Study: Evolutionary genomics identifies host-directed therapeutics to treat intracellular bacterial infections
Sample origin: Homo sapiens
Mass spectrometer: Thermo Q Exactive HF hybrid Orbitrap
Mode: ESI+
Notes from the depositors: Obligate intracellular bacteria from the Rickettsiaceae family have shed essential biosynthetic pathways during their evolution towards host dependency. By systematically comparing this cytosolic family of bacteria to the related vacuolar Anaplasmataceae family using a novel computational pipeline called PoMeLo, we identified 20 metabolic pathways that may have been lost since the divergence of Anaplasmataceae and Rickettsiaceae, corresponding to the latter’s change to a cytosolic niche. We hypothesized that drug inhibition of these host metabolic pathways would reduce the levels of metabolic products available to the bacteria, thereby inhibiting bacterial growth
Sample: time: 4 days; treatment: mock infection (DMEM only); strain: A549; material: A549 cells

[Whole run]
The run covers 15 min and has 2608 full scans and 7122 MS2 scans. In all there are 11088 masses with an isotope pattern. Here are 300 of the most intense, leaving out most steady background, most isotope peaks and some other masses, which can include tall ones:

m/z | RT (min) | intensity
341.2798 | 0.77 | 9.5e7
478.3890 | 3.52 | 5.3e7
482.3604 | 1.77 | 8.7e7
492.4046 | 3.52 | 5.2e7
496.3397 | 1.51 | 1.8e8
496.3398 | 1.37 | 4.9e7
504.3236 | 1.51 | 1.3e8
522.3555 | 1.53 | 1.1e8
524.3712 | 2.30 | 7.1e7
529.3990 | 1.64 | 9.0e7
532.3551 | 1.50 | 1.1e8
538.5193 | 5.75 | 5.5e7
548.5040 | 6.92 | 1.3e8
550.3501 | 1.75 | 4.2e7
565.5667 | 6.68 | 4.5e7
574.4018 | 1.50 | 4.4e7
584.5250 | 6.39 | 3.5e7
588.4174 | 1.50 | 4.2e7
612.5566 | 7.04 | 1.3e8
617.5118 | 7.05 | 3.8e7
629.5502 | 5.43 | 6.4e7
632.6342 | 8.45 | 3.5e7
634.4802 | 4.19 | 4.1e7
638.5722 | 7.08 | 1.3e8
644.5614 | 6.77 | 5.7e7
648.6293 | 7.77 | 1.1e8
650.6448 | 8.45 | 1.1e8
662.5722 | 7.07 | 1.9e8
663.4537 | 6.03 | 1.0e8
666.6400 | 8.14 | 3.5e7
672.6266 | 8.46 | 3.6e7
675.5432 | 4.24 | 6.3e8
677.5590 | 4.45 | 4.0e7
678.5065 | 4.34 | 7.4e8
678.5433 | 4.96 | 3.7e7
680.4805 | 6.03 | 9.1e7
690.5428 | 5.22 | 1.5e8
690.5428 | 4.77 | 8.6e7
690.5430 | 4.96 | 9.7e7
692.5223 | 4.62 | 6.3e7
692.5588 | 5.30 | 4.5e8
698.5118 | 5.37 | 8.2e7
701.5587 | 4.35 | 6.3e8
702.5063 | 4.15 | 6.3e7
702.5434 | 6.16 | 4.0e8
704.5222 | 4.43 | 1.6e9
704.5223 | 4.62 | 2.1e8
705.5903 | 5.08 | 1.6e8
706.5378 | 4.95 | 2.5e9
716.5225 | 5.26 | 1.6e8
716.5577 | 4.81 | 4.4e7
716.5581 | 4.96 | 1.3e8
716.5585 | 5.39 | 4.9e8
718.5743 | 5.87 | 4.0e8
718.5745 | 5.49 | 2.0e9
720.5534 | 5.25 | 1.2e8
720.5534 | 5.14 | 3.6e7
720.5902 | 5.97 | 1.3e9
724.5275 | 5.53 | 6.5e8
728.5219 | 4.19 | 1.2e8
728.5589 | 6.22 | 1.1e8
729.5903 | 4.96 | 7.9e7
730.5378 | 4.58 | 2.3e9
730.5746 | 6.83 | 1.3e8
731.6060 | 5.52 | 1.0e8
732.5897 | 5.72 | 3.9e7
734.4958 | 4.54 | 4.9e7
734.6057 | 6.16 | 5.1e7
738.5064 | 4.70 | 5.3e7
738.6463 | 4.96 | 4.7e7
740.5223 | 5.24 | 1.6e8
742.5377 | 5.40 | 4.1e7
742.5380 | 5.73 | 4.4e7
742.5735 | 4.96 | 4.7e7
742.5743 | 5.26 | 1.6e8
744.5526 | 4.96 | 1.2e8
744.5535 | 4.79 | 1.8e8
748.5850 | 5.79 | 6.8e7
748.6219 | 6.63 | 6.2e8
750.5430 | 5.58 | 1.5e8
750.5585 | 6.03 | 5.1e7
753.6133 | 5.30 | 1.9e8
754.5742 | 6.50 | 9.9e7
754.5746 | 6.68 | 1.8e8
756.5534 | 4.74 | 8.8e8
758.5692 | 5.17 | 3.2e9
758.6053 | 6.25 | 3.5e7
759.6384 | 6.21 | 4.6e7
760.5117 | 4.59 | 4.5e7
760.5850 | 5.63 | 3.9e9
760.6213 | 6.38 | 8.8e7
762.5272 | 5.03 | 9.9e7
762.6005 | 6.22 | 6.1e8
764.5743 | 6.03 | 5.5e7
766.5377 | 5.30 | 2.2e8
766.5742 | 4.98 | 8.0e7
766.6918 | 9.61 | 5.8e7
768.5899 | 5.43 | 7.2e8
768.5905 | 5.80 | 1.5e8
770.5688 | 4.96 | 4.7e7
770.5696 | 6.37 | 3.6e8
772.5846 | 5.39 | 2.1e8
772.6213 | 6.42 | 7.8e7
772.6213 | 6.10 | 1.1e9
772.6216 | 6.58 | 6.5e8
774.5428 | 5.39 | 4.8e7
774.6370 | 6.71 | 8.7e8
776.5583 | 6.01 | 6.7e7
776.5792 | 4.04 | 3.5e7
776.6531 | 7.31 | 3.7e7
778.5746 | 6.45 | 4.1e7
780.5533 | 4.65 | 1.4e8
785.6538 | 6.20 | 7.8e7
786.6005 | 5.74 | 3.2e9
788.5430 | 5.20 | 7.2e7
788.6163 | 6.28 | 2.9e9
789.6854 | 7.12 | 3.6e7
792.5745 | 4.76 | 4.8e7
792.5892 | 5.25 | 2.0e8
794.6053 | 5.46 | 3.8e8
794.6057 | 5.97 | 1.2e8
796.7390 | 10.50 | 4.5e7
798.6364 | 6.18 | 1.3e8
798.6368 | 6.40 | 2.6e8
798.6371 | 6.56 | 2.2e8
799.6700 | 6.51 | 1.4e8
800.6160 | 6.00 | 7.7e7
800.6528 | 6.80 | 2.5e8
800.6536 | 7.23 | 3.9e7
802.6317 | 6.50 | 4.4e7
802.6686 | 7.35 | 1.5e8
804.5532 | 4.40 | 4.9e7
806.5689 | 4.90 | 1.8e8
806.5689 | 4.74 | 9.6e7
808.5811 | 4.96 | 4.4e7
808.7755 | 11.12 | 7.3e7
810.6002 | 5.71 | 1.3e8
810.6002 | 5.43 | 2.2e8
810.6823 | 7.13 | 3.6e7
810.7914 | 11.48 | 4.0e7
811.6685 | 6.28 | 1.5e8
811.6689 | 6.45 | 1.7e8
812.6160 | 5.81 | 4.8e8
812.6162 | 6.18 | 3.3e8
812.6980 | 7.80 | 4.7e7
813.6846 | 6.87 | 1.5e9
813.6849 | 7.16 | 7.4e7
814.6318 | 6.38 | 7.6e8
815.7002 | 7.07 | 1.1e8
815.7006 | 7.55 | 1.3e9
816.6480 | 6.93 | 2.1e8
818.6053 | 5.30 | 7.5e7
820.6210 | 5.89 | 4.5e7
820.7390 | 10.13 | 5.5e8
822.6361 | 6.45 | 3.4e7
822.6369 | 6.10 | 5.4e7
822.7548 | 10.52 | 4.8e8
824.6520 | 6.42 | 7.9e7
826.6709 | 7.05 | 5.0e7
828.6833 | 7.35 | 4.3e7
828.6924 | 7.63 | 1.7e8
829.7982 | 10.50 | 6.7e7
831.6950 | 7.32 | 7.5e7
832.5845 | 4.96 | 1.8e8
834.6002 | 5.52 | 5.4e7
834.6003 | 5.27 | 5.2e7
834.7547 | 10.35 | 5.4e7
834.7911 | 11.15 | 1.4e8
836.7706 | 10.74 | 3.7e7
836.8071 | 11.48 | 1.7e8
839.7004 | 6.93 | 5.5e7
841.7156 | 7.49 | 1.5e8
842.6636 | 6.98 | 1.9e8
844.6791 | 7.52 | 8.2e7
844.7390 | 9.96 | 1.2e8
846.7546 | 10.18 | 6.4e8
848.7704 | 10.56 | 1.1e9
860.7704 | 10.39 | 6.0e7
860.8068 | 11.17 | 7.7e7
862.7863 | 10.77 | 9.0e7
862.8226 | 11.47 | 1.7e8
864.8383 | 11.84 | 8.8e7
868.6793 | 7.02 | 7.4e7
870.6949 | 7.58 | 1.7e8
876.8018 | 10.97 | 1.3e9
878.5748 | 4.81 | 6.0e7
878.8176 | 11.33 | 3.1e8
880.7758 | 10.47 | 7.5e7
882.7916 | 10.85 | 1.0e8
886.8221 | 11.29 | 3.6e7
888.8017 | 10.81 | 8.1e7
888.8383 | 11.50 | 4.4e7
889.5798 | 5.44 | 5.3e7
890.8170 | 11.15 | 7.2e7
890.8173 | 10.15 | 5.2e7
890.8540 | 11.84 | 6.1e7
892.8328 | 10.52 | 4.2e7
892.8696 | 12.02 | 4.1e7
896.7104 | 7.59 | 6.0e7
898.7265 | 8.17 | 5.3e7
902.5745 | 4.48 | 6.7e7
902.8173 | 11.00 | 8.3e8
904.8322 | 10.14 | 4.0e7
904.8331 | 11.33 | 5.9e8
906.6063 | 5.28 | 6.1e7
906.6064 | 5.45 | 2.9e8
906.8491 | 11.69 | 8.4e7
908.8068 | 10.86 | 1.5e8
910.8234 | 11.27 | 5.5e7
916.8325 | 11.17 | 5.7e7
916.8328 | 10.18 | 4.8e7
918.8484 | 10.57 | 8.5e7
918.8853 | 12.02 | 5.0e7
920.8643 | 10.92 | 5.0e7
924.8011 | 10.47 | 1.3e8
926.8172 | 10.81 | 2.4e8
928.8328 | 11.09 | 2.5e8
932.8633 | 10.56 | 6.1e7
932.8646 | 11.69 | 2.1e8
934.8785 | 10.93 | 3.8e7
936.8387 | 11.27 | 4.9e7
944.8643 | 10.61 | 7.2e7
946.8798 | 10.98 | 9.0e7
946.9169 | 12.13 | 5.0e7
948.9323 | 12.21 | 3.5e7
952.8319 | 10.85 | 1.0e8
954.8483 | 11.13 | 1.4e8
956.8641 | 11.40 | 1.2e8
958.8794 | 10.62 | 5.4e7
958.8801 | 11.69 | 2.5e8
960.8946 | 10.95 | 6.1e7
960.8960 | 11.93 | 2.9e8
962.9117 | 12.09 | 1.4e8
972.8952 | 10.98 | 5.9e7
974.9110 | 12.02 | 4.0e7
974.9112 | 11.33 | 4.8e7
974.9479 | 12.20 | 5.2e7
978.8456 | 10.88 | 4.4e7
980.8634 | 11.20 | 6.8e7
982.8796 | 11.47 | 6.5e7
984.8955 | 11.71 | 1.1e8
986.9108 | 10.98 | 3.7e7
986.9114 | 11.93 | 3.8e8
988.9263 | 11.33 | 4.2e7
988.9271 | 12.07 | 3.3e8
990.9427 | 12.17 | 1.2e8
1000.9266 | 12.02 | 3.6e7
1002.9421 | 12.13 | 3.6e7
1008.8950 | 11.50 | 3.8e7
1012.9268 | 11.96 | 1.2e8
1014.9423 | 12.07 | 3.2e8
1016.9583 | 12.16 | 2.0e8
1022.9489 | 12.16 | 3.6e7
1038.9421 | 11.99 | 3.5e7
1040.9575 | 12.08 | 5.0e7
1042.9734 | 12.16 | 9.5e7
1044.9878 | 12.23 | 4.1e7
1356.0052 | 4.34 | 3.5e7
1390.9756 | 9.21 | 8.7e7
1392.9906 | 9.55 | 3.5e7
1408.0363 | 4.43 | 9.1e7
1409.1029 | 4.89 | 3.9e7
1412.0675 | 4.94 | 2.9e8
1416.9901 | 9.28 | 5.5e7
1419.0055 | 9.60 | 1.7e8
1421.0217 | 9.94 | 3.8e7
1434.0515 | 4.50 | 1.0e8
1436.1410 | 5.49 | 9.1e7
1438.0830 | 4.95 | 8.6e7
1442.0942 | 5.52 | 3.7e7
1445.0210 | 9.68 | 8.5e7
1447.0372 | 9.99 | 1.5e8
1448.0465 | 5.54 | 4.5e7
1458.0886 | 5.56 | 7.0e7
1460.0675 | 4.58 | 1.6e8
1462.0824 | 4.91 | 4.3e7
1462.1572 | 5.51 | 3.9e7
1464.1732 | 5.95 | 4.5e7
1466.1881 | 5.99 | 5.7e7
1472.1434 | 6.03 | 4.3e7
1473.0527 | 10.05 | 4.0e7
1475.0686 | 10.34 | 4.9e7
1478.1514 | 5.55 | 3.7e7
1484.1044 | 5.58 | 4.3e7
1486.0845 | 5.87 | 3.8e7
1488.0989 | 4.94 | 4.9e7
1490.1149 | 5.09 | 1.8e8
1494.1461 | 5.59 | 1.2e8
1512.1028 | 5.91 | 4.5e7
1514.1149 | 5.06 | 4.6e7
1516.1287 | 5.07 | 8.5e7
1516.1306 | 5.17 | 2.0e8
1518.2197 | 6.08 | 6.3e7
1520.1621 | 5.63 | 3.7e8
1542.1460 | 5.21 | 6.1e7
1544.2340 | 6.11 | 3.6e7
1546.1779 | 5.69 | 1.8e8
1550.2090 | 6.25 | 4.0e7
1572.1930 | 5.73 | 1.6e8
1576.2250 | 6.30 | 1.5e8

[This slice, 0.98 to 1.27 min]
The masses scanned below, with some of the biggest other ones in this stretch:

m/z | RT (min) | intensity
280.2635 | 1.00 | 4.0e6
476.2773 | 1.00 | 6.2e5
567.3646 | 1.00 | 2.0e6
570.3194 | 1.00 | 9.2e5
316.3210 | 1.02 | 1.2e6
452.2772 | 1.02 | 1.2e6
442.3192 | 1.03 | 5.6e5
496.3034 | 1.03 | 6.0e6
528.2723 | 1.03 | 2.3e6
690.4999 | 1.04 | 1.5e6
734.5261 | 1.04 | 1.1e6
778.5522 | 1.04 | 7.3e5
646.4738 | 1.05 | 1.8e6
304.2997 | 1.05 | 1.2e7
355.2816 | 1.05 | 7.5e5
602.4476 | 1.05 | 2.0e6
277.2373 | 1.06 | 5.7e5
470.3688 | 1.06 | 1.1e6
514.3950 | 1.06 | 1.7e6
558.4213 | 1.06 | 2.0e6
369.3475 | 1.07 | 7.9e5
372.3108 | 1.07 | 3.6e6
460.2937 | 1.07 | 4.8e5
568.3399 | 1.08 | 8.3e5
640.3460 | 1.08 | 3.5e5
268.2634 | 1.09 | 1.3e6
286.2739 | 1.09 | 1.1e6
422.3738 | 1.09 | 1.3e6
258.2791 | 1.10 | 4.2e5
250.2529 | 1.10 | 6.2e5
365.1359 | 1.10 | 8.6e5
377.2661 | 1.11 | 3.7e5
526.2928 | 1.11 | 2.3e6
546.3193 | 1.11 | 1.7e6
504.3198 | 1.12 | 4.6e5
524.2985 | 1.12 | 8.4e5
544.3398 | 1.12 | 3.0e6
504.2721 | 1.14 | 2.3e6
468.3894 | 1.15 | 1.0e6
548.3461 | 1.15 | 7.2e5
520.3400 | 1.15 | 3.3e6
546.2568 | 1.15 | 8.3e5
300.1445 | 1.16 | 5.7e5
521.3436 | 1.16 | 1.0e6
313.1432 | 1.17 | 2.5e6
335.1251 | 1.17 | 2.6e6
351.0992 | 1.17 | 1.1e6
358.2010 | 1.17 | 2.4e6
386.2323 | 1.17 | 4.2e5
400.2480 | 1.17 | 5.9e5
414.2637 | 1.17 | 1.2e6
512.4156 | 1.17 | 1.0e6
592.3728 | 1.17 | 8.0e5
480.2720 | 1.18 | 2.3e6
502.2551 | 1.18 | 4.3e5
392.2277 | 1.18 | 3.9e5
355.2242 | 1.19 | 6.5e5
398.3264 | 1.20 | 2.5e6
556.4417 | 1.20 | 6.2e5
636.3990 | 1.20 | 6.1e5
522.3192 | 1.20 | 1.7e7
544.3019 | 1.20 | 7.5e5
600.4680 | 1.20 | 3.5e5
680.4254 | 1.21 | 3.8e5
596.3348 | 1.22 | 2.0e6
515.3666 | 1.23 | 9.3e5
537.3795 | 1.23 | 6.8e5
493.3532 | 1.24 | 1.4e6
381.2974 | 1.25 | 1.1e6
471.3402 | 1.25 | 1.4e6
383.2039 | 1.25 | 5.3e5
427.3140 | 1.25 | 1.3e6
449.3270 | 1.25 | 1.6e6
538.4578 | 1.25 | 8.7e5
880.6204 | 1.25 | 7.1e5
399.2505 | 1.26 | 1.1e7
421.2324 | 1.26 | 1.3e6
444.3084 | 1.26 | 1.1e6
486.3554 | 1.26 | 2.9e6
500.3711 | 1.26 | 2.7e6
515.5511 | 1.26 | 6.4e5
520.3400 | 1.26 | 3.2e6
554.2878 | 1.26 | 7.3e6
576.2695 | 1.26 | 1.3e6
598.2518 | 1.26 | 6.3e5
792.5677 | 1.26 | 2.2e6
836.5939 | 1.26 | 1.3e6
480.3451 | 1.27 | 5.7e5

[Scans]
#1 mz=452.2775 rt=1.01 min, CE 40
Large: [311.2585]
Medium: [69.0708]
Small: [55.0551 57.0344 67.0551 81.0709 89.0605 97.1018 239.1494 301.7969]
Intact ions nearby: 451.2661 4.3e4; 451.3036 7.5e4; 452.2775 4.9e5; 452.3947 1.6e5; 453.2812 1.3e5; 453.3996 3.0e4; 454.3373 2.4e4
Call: lysophosphatidylethanolamine; LPE 16:1; C21H42NO7P; [M+H]+.
Annotated peaks:
97.1018 C7H13+
89.0605 C4H9O2+
81.0709 C6H9+
69.0708 C5H9+
67.0551 C5H7+
57.0344 C3H5O+
55.0551 C4H7+

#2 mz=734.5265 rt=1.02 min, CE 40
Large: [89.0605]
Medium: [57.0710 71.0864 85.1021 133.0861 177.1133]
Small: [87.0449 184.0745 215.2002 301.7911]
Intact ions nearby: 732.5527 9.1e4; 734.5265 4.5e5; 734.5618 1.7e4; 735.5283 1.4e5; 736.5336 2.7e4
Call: [M+NH4]+ of C35H72O14; a weak lead is CCCCCCCCCOCCOCCOCCOCCOCCOCCOCCOCCOCCOCCOCCOCCOCCO or something close to it. Confidence 0.52.
Candidates for C35H72O14 [M+NH4]+, with the chance of each:
40% CCCCCCCCCOCCOCCOCCOCCOCCOCCOCCOCCOCCOCCOCCOCCOCCO
60% something else
Annotated peaks:
177.1133 C8H17O4+
133.0861 C6H13O3+
89.0605 C4H9O2+
87.0449 C4H7O2+
85.1021 C6H13+
71.0864 C5H11+
57.0710 C4H9+

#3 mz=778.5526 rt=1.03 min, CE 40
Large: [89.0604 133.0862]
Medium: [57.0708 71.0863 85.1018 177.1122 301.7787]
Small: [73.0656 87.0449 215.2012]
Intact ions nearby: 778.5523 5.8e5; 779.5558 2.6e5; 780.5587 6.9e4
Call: C37H80NO15+; most likely C37H76O15 as [M+NH4]+. No structure assigned. Confidence 0.83.
Annotated peaks:
215.2012 C13H27O2+
177.1122 C8H17O4+
133.0862 C6H13O3+
89.0604 C4H9O2+
87.0449 C4H7O2+
85.1018 C6H13+
73.0656 C4H9O+
71.0863 C5H11+
57.0708 C4H9+

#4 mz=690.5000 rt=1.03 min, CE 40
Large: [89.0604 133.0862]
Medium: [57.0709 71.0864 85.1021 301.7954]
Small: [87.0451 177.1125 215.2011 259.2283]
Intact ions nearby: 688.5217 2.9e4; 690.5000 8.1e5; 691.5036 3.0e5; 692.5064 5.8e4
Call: [M+NH4]+ of C33H68O13; best candidate, uncertain: CCCCCCCCCOCCOCCOCCOCCOCCOCCOCCOCCOCCOCCOCCOCCO. Confidence 0.52.
Candidates for C33H68O13 [M+NH4]+, with the chance of each:
52% CCCCCCCCCOCCOCCOCCOCCOCCOCCOCCOCCOCCOCCOCCOCCO
48% something else
Annotated peaks:
259.2283 C15H31O3+
215.2011 C13H27O2+
177.1125 C8H17O4+
133.0862 C6H13O3+
89.0604 C4H9O2+
87.0451 C4H7O2+
85.1021 C6H13+
71.0864 C5H11+
57.0709 C4H9+

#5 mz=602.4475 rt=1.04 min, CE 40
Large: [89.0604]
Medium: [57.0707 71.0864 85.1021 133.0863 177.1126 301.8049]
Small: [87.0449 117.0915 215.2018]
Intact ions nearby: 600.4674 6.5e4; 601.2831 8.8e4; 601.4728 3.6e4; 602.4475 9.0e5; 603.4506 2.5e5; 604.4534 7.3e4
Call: [M+NH4]+ of C29H60O11; best candidate, uncertain: CCCCCCCCCOCCOCCOCCOCCOCCOCCOCCOCCOCCOCCO. Confidence 0.59.
Candidates for C29H60O11 [M+NH4]+, with the chance of each:
59% CCCCCCCCCOCCOCCOCCOCCOCCOCCOCCOCCOCCOCCO
41% something else
Annotated peaks:
215.2018 C13H27O2+
177.1126 C8H17O4+
133.0863 C6H13O3+
117.0915 C6H13O2+
89.0604 C4H9O2+
87.0449 C4H7O2+
85.1021 C6H13+
71.0864 C5H11+
57.0707 C4H9+

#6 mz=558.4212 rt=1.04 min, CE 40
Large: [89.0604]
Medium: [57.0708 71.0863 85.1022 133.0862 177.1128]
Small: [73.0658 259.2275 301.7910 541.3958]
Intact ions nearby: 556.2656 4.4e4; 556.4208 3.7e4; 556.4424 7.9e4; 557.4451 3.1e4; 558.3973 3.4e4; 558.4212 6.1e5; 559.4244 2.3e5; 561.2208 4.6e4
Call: [M+NH4]+ of C27H56O10; best candidate, uncertain: CCCCCCCCCOCCOCCOCCOCCOCCOCCOCCOCCOCCO. Confidence 0.52.
Candidates for C27H56O10 [M+NH4]+, with the chance of each:
52% CCCCCCCCCOCCOCCOCCOCCOCCOCCOCCOCCOCCO
48% something else
Annotated peaks:
259.2275 C15H31O3+
177.1128 C8H17O4+
133.0862 C6H13O3+
89.0604 C4H9O2+
85.1022 C6H13+
73.0658 C4H9O+
71.0863 C5H11+
57.0708 C4H9+

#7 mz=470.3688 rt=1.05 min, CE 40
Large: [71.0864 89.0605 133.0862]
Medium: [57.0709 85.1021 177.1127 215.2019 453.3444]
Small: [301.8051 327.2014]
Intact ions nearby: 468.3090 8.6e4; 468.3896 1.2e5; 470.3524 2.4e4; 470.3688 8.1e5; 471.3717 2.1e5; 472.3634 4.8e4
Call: [M+NH4]+ of C23H48O8; a weak lead is CCCCCCCCCOCCOCCOCCOCCOCCOCCOCCO or something close to it. Confidence 0.52. Likely class: Organooxygen compounds.
Candidates for C23H48O8 [M+NH4]+, with the chance of each:
41% CCCCCCCCCOCCOCCOCCOCCOCCOCCOCCO
3% CCC(C)CCCCCOCCOCCOCCOCCOCCOCCOCCO (in silico)
3% CC(C)CCCCCCOCCOCCOCCOCCOCCOCCOCCO (in silico)
53% something else
Annotated peaks:
453.3444 C23H49O8+
215.2019 C13H27O2+
177.1127 C8H17O4+
133.0862 C6H13O3+
89.0605 C4H9O2+
85.1021 C6H13+
71.0864 C5H11+
57.0709 C4H9+

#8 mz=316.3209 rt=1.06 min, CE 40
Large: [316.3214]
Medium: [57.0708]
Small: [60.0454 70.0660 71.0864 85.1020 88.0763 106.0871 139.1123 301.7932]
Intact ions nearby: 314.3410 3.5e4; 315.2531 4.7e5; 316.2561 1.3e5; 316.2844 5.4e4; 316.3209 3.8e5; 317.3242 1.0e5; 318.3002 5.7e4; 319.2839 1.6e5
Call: The ion is C19H42NO2+. Confidence 1.00.
Annotated peaks:
316.3214 C19H42NO2+ precursor
139.1123 C9H15O+
85.1020 C6H13+
71.0864 C5H11+
57.0708 C4H9+

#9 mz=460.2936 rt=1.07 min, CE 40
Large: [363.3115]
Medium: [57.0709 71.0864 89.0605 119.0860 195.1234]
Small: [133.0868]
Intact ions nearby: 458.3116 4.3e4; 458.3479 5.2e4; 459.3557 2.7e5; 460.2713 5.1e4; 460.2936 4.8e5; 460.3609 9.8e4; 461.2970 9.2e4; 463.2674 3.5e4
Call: [M+NH4]+ of C20H42O8S; a weak lead is CCCCCCCCCCCCOCCOCCOCCOCCOS(=O)(=O)O or something close to it. Confidence 0.67.
Annotated peaks:
363.3115 C20H43O5+
195.1234 C8H19O5+
133.0868 C6H13O3+
119.0860 C9H11+
89.0605 C4H9O2+
71.0864 C5H11+
57.0709 C4H9+

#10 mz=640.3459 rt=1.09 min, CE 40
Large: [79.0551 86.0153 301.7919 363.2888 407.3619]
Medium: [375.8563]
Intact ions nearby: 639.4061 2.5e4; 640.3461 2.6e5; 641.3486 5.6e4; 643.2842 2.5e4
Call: The ion is C29H55NO12P+. This ion alone may not settle the call.

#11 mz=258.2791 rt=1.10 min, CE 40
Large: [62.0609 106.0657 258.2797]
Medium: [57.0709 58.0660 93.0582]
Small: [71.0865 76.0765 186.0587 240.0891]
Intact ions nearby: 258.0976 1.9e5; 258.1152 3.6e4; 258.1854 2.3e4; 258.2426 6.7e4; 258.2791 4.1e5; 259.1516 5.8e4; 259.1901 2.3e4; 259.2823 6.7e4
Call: The ion is C16H36NO+. Confidence 0.96. Likely class: Organonitrogen compounds.
Annotated peaks:
258.2797 C16H36NO+ precursor
76.0765 C3H10NO+
71.0865 C5H11+
62.0609 C2H8NO+
58.0660 C3H8N+
57.0709 C4H9+

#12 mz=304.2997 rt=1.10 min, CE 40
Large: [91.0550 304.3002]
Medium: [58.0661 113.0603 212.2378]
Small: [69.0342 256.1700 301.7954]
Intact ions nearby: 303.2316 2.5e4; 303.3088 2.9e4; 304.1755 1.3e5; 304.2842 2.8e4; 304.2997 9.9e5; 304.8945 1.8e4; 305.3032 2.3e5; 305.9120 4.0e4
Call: Benzododecinium, CCCCCCCCCCCC[N+](C)(C)Cc1ccccc1 or a close isomer (C21H38N, [M]+). Confidence 0.97.
Annotated peaks:
304.3002 C21H38N+ precursor
212.2378 C14H30N+
91.0550 C7H7+
58.0661 C3H8N+

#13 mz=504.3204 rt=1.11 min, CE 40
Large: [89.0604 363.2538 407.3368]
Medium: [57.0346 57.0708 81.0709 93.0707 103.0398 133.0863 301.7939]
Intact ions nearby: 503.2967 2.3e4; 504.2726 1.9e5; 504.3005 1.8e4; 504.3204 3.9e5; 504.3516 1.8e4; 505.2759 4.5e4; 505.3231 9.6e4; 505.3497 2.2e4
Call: Low-mass fragments fit 133.0863 C6H13O3+, 103.0398 C4H7O3+, 93.0707 C7H9+, 89.0604 C4H9O2+, 81.0709 C6H9+. Commonly read as 133.0863 (polyethylene glycol unit), 89.0604 (polyethylene glycol unit), though other structures fit.

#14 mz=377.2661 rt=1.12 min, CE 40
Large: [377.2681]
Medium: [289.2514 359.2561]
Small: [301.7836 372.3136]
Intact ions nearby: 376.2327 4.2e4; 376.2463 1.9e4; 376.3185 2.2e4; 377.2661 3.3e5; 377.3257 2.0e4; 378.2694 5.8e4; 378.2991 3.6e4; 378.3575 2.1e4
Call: C21H38NaO4+; most likely C21H38O4 as [M+Na]+. No structure assigned.

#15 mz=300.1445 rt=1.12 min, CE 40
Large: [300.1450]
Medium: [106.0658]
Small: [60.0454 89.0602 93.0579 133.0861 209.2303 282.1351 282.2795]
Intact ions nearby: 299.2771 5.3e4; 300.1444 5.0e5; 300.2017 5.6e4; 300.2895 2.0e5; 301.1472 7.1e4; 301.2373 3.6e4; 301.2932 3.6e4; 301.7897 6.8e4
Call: Formula candidates: C14H22NO6+, score 0.90. Top candidate: [M+H]+ of C14H21NO6. If C14H22NO6+: assigned ions: 282.1351 C14H20NO5+, 133.0861 C6H13O3+, 106.0658 C7H8N+, 89.0602 C4H9O2+, 60.0454 C2H6NO+.

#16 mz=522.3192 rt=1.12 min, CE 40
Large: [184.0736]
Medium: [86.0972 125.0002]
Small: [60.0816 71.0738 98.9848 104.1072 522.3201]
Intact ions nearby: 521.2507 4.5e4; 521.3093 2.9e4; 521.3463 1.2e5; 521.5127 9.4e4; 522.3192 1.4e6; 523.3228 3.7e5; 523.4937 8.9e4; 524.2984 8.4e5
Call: Lipid PC 17:1 (C25H49NO8P, [M]+); chains and positions are not fixed. Confidence 0.93.
Annotated peaks:
522.3201 C25H49NO8P+ precursor
184.0736 C5H15NO4P+
125.0002 C2H6O4P+
86.0972 C5H12N+
60.0816 C3H10N+

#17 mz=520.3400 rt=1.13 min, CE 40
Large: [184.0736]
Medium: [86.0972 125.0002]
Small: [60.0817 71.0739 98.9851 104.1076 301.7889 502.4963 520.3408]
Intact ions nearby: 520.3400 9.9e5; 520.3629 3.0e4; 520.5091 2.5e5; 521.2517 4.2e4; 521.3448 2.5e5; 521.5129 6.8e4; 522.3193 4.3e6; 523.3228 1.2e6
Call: Fragments are those of a lysophosphatidylcholine. Mass fits LPC 18:2, C26H50NO7P, as [M+H]+. Double-bond position and branching are not determined.
Annotated peaks:
520.3408 C26H51NO7P+ precursor
184.0736 C5H15NO4P+
125.0002 C2H6O4P+
86.0972 C5H12N+
60.0817 C3H10N+

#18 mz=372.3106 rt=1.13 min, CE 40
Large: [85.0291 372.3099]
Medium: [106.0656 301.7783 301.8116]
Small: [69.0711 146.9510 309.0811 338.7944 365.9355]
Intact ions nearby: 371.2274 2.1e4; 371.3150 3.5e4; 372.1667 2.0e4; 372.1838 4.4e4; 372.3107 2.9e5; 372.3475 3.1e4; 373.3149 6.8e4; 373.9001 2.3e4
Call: Formula candidates: C21H42NO4+, score 0.63. If C21H42NO4+: peaks explained: 106.0656 C7H8N+, 85.0291 C4H5O2+, 69.0711 C5H9+.

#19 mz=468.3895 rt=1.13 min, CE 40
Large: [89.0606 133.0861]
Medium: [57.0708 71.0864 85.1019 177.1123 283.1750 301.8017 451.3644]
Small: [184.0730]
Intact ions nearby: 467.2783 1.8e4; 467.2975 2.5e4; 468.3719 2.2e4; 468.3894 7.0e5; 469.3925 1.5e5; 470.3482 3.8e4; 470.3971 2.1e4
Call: [M+NH4]+ of C24H50O7; a weak lead is Hexaethylene glycol monododecyl ether, CCCCCCCCCCCCOCCOCCOCCOCCOCCOCCO or something close to it. Confidence 0.53.
Candidates for C24H50O7 [M+NH4]+, with the chance of each:
34% Hexaethylene glycol monododecyl ether, CCCCCCCCCCCCOCCOCCOCCOCCOCCOCCO
66% something else
Annotated peaks:
451.3644 C24H51O7+
85.1019 C6H13+
71.0864 C5H11+
57.0708 C4H9+

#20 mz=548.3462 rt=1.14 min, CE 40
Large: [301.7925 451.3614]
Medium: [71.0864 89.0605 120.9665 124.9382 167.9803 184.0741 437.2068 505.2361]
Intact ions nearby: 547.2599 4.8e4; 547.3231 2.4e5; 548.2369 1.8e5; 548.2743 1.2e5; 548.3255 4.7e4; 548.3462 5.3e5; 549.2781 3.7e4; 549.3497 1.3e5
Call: Low-mass fragments fit 89.0605 C4H9O2+, 71.0864 C5H11+. Commonly read as 89.0605 (polyethylene glycol unit), though other structures fit.

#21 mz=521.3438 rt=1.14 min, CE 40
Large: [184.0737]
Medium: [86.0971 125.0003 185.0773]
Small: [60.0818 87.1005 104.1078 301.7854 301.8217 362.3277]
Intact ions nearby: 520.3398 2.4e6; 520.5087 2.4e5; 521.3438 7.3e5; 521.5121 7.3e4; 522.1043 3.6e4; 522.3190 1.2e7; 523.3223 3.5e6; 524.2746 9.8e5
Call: Probably LPC 18:2, C26H51NO7P, as [M]+. What was isolated is the M+1 isotope of that ion. Confidence 0.78.

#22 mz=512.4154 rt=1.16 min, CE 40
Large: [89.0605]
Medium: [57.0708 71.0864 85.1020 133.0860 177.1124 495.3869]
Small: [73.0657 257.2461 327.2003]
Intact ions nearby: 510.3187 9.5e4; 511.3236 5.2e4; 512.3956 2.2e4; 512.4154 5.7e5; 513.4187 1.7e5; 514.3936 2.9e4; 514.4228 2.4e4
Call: [M+NH4]+ of C26H54O8; a weak lead is Dodecylheptaglycol, CCCCCCCCCCCCOCCOCCOCCOCCOCCOCCOCCO or something close to it. Confidence 0.52.
Candidates for C26H54O8 [M+NH4]+, with the chance of each:
32% Dodecylheptaglycol, CCCCCCCCCCCCOCCOCCOCCOCCOCCOCCOCCO
68% something else
Annotated peaks:
177.1124 C8H17O4+
133.0860 C6H13O3+
89.0605 C4H9O2+
85.1020 C6H13+
73.0657 C4H9O+
71.0864 C5H11+
57.0708 C4H9+

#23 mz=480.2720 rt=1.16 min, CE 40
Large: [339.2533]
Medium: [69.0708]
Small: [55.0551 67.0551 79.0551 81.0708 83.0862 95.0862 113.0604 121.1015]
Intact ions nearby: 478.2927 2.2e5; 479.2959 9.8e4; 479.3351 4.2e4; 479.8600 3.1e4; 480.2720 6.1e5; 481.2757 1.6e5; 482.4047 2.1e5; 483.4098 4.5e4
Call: The ion is C22H43NO8P+.

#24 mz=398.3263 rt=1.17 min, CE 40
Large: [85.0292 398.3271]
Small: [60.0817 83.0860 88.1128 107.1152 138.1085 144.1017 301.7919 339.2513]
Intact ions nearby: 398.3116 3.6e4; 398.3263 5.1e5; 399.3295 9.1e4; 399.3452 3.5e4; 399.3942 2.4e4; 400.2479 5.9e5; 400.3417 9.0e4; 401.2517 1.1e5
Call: The ion is C23H44NO4+. Confidence 1.00.
Annotated peaks:
398.3271 C23H44NO4+ precursor
85.0292 C4H5O2+
60.0817 C3H10N+

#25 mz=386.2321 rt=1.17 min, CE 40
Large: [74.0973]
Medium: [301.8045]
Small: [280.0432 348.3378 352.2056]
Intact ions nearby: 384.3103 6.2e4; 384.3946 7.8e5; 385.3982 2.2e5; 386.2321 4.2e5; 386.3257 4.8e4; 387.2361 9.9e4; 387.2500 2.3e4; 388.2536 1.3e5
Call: Low-mass fragments fit 74.0973 C4H12N+. Formula candidates: C23H32NO4+, score 0.45.

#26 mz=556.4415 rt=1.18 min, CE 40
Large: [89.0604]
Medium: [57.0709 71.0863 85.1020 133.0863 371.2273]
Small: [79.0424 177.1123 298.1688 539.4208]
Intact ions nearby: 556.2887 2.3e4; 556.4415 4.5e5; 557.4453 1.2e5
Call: [M+NH4]+ of C28H58O9; a weak lead is Octaethylene glycol monododecyl ether, CCCCCCCCCCCCOCCOCCOCCOCCOCCOCCOCCOCCO or something close to it. Confidence 0.63.
Annotated peaks:
177.1123 C8H17O4+
133.0863 C6H13O3+
89.0604 C4H9O2+
85.1020 C6H13+
71.0863 C5H11+
57.0709 C4H9+

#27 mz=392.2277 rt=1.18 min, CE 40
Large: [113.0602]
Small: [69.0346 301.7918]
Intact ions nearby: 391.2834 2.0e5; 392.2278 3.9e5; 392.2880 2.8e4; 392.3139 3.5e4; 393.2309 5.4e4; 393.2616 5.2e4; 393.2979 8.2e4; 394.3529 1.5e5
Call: [M+NH4]+ of C18H30O8; a weak lead is C=C(C)C(=O)OCCOCCOCCOCCOCCOC(=O)C(=C)C or something close to it. Confidence 0.52.
Candidates for C18H30O8 [M+NH4]+, with the chance of each:
37% C=C(C)C(=O)OCCOCCOCCOCCOCCOC(=O)C(=C)C
63% something else
Annotated peaks:
113.0602 C6H9O2+
69.0346 C4H5O+

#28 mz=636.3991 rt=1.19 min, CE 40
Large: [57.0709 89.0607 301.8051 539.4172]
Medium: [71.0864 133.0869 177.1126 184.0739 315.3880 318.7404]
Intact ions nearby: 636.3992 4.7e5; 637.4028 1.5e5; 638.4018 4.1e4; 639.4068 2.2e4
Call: Low-mass fragments fit 133.0869 C6H13O3+, 89.0607 C4H9O2+, 71.0864 C5H11+. Commonly read as 133.0869 (polyethylene glycol unit), 89.0607 (polyethylene glycol unit), though other structures fit.

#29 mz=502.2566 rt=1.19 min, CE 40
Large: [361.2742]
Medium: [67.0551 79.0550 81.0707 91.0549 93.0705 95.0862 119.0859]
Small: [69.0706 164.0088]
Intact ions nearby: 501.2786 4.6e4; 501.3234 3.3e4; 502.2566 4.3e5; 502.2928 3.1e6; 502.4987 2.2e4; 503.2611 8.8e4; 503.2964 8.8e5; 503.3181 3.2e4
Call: Low-mass fragments fit 119.0859 C9H11+, 95.0862 C7H11+, 93.0705 C7H9+, 91.0549 C7H7+, 81.0707 C6H9+, 79.0550 C6H7+, 69.0706 C5H9+, 67.0551 C5H7+. Commonly read as 91.0549 (benzyl or tropylium), though other structures fit. The spectrum may be mixed.

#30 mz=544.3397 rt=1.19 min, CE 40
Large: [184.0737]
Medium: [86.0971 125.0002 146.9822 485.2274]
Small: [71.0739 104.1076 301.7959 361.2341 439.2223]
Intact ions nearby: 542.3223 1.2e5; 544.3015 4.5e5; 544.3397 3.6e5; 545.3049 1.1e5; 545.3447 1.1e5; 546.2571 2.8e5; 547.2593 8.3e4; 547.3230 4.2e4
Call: Tentatively the lipid LPC 20:4 (C28H50NO7P, [M+H]+). Confidence 0.65. The spectrum may be mixed.
Annotated peaks:
184.0737 C5H15NO4P+
125.0002 C2H6O4P+
104.1076 C5H14NO+
86.0971 C5H12N+

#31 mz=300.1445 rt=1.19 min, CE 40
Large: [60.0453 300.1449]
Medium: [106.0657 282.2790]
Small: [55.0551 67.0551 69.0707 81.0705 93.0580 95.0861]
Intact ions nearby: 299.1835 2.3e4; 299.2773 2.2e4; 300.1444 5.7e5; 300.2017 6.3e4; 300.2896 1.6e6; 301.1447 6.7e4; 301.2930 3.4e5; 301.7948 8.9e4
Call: Best ion formula, uncertain: C14H22NO6+. This spectrum alone may not be enough to confirm it. Confidence 0.65. The spectrum may be mixed.
Annotated peaks:
300.1449 C14H22NO6+ precursor
106.0657 C7H8N+
95.0861 C7H11+
93.0580 C6H7N+•
81.0705 C6H9+
69.0707 C5H9+
67.0551 C5H7+
60.0453 C2H6NO+
55.0551 C4H7+

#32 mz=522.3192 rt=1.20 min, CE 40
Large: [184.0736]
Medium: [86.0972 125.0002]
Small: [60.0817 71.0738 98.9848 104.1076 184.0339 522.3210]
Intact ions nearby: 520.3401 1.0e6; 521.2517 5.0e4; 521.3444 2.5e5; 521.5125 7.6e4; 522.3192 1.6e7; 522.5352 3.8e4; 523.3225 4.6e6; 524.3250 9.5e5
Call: Lipid PC 17:1 (C25H49NO8P, [M]+); chains and positions are not fixed. Confidence 0.93.
Annotated peaks:
522.3210 C25H49NO8P+ precursor
184.0736 C5H15NO4P+
125.0002 C2H6O4P+
86.0972 C5H12N+
60.0817 C3H10N+

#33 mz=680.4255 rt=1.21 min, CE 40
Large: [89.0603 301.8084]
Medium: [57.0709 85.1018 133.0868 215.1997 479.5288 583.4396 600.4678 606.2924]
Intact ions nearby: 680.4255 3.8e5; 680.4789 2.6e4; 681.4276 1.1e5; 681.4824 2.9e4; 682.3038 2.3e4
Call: Low-mass fragments fit 133.0868 C6H13O3+, 89.0603 C4H9O2+, 85.1018 C6H13+. Commonly read as 133.0868 (polyethylene glycol unit), 89.0603 (polyethylene glycol unit), though other structures fit.

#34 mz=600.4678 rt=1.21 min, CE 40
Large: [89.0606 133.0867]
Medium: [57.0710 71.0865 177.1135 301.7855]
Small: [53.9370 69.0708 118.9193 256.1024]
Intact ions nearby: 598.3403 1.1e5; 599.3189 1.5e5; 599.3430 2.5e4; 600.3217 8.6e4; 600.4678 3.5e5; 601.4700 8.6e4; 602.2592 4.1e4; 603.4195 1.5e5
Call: Polidocanol, CCCCCCCCCCCCOCCOCCOCCOCCOCCOCCOCCOCCOCCO or a close isomer (C30H62O10, [M+NH4]+). Confidence 0.95.
Candidates for C30H62O10 [M+NH4]+, with the chance of each:
45% Polidocanol, CCCCCCCCCCCCOCCOCCOCCOCCOCCOCCOCCOCCOCCO
55% something else
Annotated peaks:
177.1135 C8H17O4+
133.0867 C6H13O3+
89.0606 C4H9O2+
71.0865 C5H11+
69.0708 C5H9+
57.0710 C4H9+

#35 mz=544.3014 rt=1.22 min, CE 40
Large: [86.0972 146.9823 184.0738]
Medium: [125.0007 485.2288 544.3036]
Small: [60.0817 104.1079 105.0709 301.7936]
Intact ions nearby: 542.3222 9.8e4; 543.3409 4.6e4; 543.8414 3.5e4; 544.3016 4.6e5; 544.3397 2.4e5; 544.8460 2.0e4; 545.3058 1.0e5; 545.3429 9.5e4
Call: The ion is C25H48NNaO8P+. This ion alone may not settle the call. Confidence 0.97.
Annotated peaks:
544.3036 C25H48NNaO8P+ precursor
485.2288 C22H39NaO8P+
146.9823 C2H5NaO4P+
105.0709 C8H9+
104.1079 C5H14NO+
86.0972 C5H12N+
60.0817 C3H10N+

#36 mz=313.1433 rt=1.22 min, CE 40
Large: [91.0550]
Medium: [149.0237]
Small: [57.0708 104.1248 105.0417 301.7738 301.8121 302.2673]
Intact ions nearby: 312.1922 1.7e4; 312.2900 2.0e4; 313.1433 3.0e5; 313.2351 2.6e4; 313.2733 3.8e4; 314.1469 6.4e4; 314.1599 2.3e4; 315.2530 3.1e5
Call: [M+H]+ of C19H20O4; probably Benzyl butyl phthalate, CCCCOC(=O)c1ccccc1C(=O)OCc1ccccc1 or a near isomer. Confidence 0.80. Likely class: Benzene and substituted derivatives.
Annotated peaks:
149.0237 C8H5O3+
91.0550 C7H7+

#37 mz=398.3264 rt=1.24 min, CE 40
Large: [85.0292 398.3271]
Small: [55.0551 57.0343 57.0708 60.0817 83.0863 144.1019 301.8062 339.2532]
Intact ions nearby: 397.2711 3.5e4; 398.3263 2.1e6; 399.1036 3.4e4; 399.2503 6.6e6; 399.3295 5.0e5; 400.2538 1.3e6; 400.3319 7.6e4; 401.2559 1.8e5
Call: CAR 16:1, C23H43NO4, [M+H]+; acylcarnitine by its class-specific fragments.
Annotated peaks:
398.3271 C23H44NO4+ precursor
85.0292 C4H5O2+
60.0817 C3H10N+

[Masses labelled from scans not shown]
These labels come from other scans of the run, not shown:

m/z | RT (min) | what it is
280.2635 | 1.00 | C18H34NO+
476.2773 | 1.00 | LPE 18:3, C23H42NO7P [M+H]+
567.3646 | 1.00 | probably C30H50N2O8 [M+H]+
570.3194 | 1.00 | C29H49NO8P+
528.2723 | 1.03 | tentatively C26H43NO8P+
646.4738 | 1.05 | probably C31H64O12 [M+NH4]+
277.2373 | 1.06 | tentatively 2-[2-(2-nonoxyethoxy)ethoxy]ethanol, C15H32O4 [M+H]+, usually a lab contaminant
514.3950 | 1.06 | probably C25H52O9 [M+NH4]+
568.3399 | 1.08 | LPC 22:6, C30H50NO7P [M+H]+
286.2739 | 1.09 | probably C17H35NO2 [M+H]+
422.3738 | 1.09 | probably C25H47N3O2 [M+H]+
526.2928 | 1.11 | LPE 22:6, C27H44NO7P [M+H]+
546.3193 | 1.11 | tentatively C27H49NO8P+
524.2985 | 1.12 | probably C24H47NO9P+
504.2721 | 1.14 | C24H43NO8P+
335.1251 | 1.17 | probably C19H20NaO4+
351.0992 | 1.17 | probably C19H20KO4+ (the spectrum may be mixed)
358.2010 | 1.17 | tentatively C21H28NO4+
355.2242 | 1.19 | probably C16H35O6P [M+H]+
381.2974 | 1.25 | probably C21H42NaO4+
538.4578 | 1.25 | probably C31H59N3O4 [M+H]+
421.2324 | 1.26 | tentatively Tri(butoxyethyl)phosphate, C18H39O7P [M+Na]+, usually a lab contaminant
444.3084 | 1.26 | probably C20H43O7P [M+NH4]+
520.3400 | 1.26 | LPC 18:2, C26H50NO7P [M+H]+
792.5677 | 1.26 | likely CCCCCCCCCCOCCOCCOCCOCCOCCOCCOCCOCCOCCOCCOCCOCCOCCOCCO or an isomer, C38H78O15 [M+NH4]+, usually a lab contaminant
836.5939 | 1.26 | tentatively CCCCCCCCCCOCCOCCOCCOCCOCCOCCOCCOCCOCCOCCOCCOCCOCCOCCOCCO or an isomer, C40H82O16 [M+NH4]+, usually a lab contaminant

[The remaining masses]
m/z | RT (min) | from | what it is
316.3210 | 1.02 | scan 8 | C19H42NO2+
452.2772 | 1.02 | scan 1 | LPE 16:1, C21H42NO7P [M+H]+
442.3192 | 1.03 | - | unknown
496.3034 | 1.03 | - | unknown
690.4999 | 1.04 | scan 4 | tentatively CCCCCCCCCOCCOCCOCCOCCOCCOCCOCCOCCOCCOCCOCCOCCO, C33H68O13 [M+NH4]+, usually a lab contaminant
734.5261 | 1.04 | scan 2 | tentatively CCCCCCCCCOCCOCCOCCOCCOCCOCCOCCOCCOCCOCCOCCOCCOCCO or an isomer, C35H72O14 [M+NH4]+, usually a lab contaminant
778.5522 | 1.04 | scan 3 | probably C37H76O15 [M+NH4]+
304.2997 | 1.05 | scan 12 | Benzododecinium or an isomer, C21H38N [M]+, usually a lab contaminant
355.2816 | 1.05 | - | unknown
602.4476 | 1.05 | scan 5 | tentatively CCCCCCCCCOCCOCCOCCOCCOCCOCCOCCOCCOCCOCCO, C29H60O11 [M+NH4]+, usually a lab contaminant
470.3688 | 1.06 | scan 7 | tentatively CCCCCCCCCOCCOCCOCCOCCOCCOCCOCCO or an isomer, C23H48O8 [M+NH4]+, usually a lab contaminant
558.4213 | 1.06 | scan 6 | tentatively CCCCCCCCCOCCOCCOCCOCCOCCOCCOCCOCCOCCO, C27H56O10 [M+NH4]+, usually a lab contaminant
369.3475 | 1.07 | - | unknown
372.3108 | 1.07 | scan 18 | unknown
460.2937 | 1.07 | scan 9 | tentatively CCCCCCCCCCCCOCCOCCOCCOCCOS(=O)(=O)O or an isomer, C20H42O8S [M+NH4]+, usually a lab contaminant
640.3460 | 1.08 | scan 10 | probably C29H55NO12P+
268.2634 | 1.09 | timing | probably [M+H-H2O]+ of the molecule that gives 286.2739 (C17H35NO2)
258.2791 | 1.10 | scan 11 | C16H36NO+
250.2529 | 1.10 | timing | probably [M+H-2H2O]+ of the molecule that gives 286.2739 (C17H35NO2)
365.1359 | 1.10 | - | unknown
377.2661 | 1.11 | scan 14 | probably C21H38O4 [M+Na]+
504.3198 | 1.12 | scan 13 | unknown
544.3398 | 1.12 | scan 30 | tentatively LPC 20:4, C28H50NO7P [M+H]+ (the spectrum may be mixed)
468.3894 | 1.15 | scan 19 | tentatively Hexaethylene glycol monododecyl ether or an isomer, C24H50O7 [M+NH4]+, usually a lab contaminant
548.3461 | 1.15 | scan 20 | unknown
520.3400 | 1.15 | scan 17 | LPC 18:2, C26H50NO7P [M+H]+
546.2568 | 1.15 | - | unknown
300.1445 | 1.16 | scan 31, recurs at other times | tentatively C14H22NO6+ (the spectrum may be mixed) (perhaps background, or a peak's tail)
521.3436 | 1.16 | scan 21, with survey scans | probably an isotope peak of 520.3400
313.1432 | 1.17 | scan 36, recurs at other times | likely Benzyl butyl phthalate or an isomer, C19H20O4 [M+H]+, usually a lab contaminant (perhaps background, or a peak's tail)
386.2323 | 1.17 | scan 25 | unknown
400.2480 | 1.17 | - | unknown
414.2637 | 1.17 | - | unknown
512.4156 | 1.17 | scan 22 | tentatively Dodecylheptaglycol or an isomer, C26H54O8 [M+NH4]+, usually a lab contaminant
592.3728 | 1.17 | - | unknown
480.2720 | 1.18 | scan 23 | probably C22H43NO8P+
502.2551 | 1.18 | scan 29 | unknown
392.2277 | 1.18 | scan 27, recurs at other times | tentatively C=C(C)C(=O)OCCOCCOCCOCCOCCOC(=O)C(=C)C or an isomer, C18H30O8 [M+NH4]+, usually a lab contaminant (perhaps background, or a peak's tail)
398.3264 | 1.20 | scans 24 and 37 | CAR 16:1, C23H43NO4 [M+H]+
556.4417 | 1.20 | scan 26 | tentatively Octaethylene glycol monododecyl ether or an isomer, C28H58O9 [M+NH4]+, usually a lab contaminant
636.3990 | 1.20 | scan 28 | unknown
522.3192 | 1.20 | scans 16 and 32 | PC 17:1, C25H49NO8P [M]+
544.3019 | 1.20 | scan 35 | probably C25H48NNaO8P+
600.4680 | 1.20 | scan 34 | Polidocanol or an isomer, C30H62O10 [M+NH4]+, usually a lab contaminant
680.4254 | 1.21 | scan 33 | unknown
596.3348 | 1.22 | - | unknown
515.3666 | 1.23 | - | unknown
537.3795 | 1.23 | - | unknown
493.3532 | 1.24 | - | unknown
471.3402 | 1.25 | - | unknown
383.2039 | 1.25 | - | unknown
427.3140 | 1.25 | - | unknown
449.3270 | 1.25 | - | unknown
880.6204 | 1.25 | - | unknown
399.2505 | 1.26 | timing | probably [M+H]+ of the molecule that gives 421.2324 (tentatively Tri(butoxyethyl)phosphate), usually a lab contaminant
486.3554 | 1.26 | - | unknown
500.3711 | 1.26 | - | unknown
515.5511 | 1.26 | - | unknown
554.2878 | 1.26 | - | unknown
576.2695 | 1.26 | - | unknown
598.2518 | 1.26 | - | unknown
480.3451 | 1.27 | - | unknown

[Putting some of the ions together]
- At 1.09 min, 3 masses probably come from one molecule, C17H35NO2: 286.2739 [M+H]+, 268.2634 [M+H-H2O]+ and 250.2529 [M+H-2H2O]+.
- At 1.26 min, 2 masses probably come from one molecule, tentatively Tri(butoxyethyl)phosphate (C18H39O7P), usually a lab contaminant: 421.2324 [M+Na]+ and 399.2505 [M+H]+.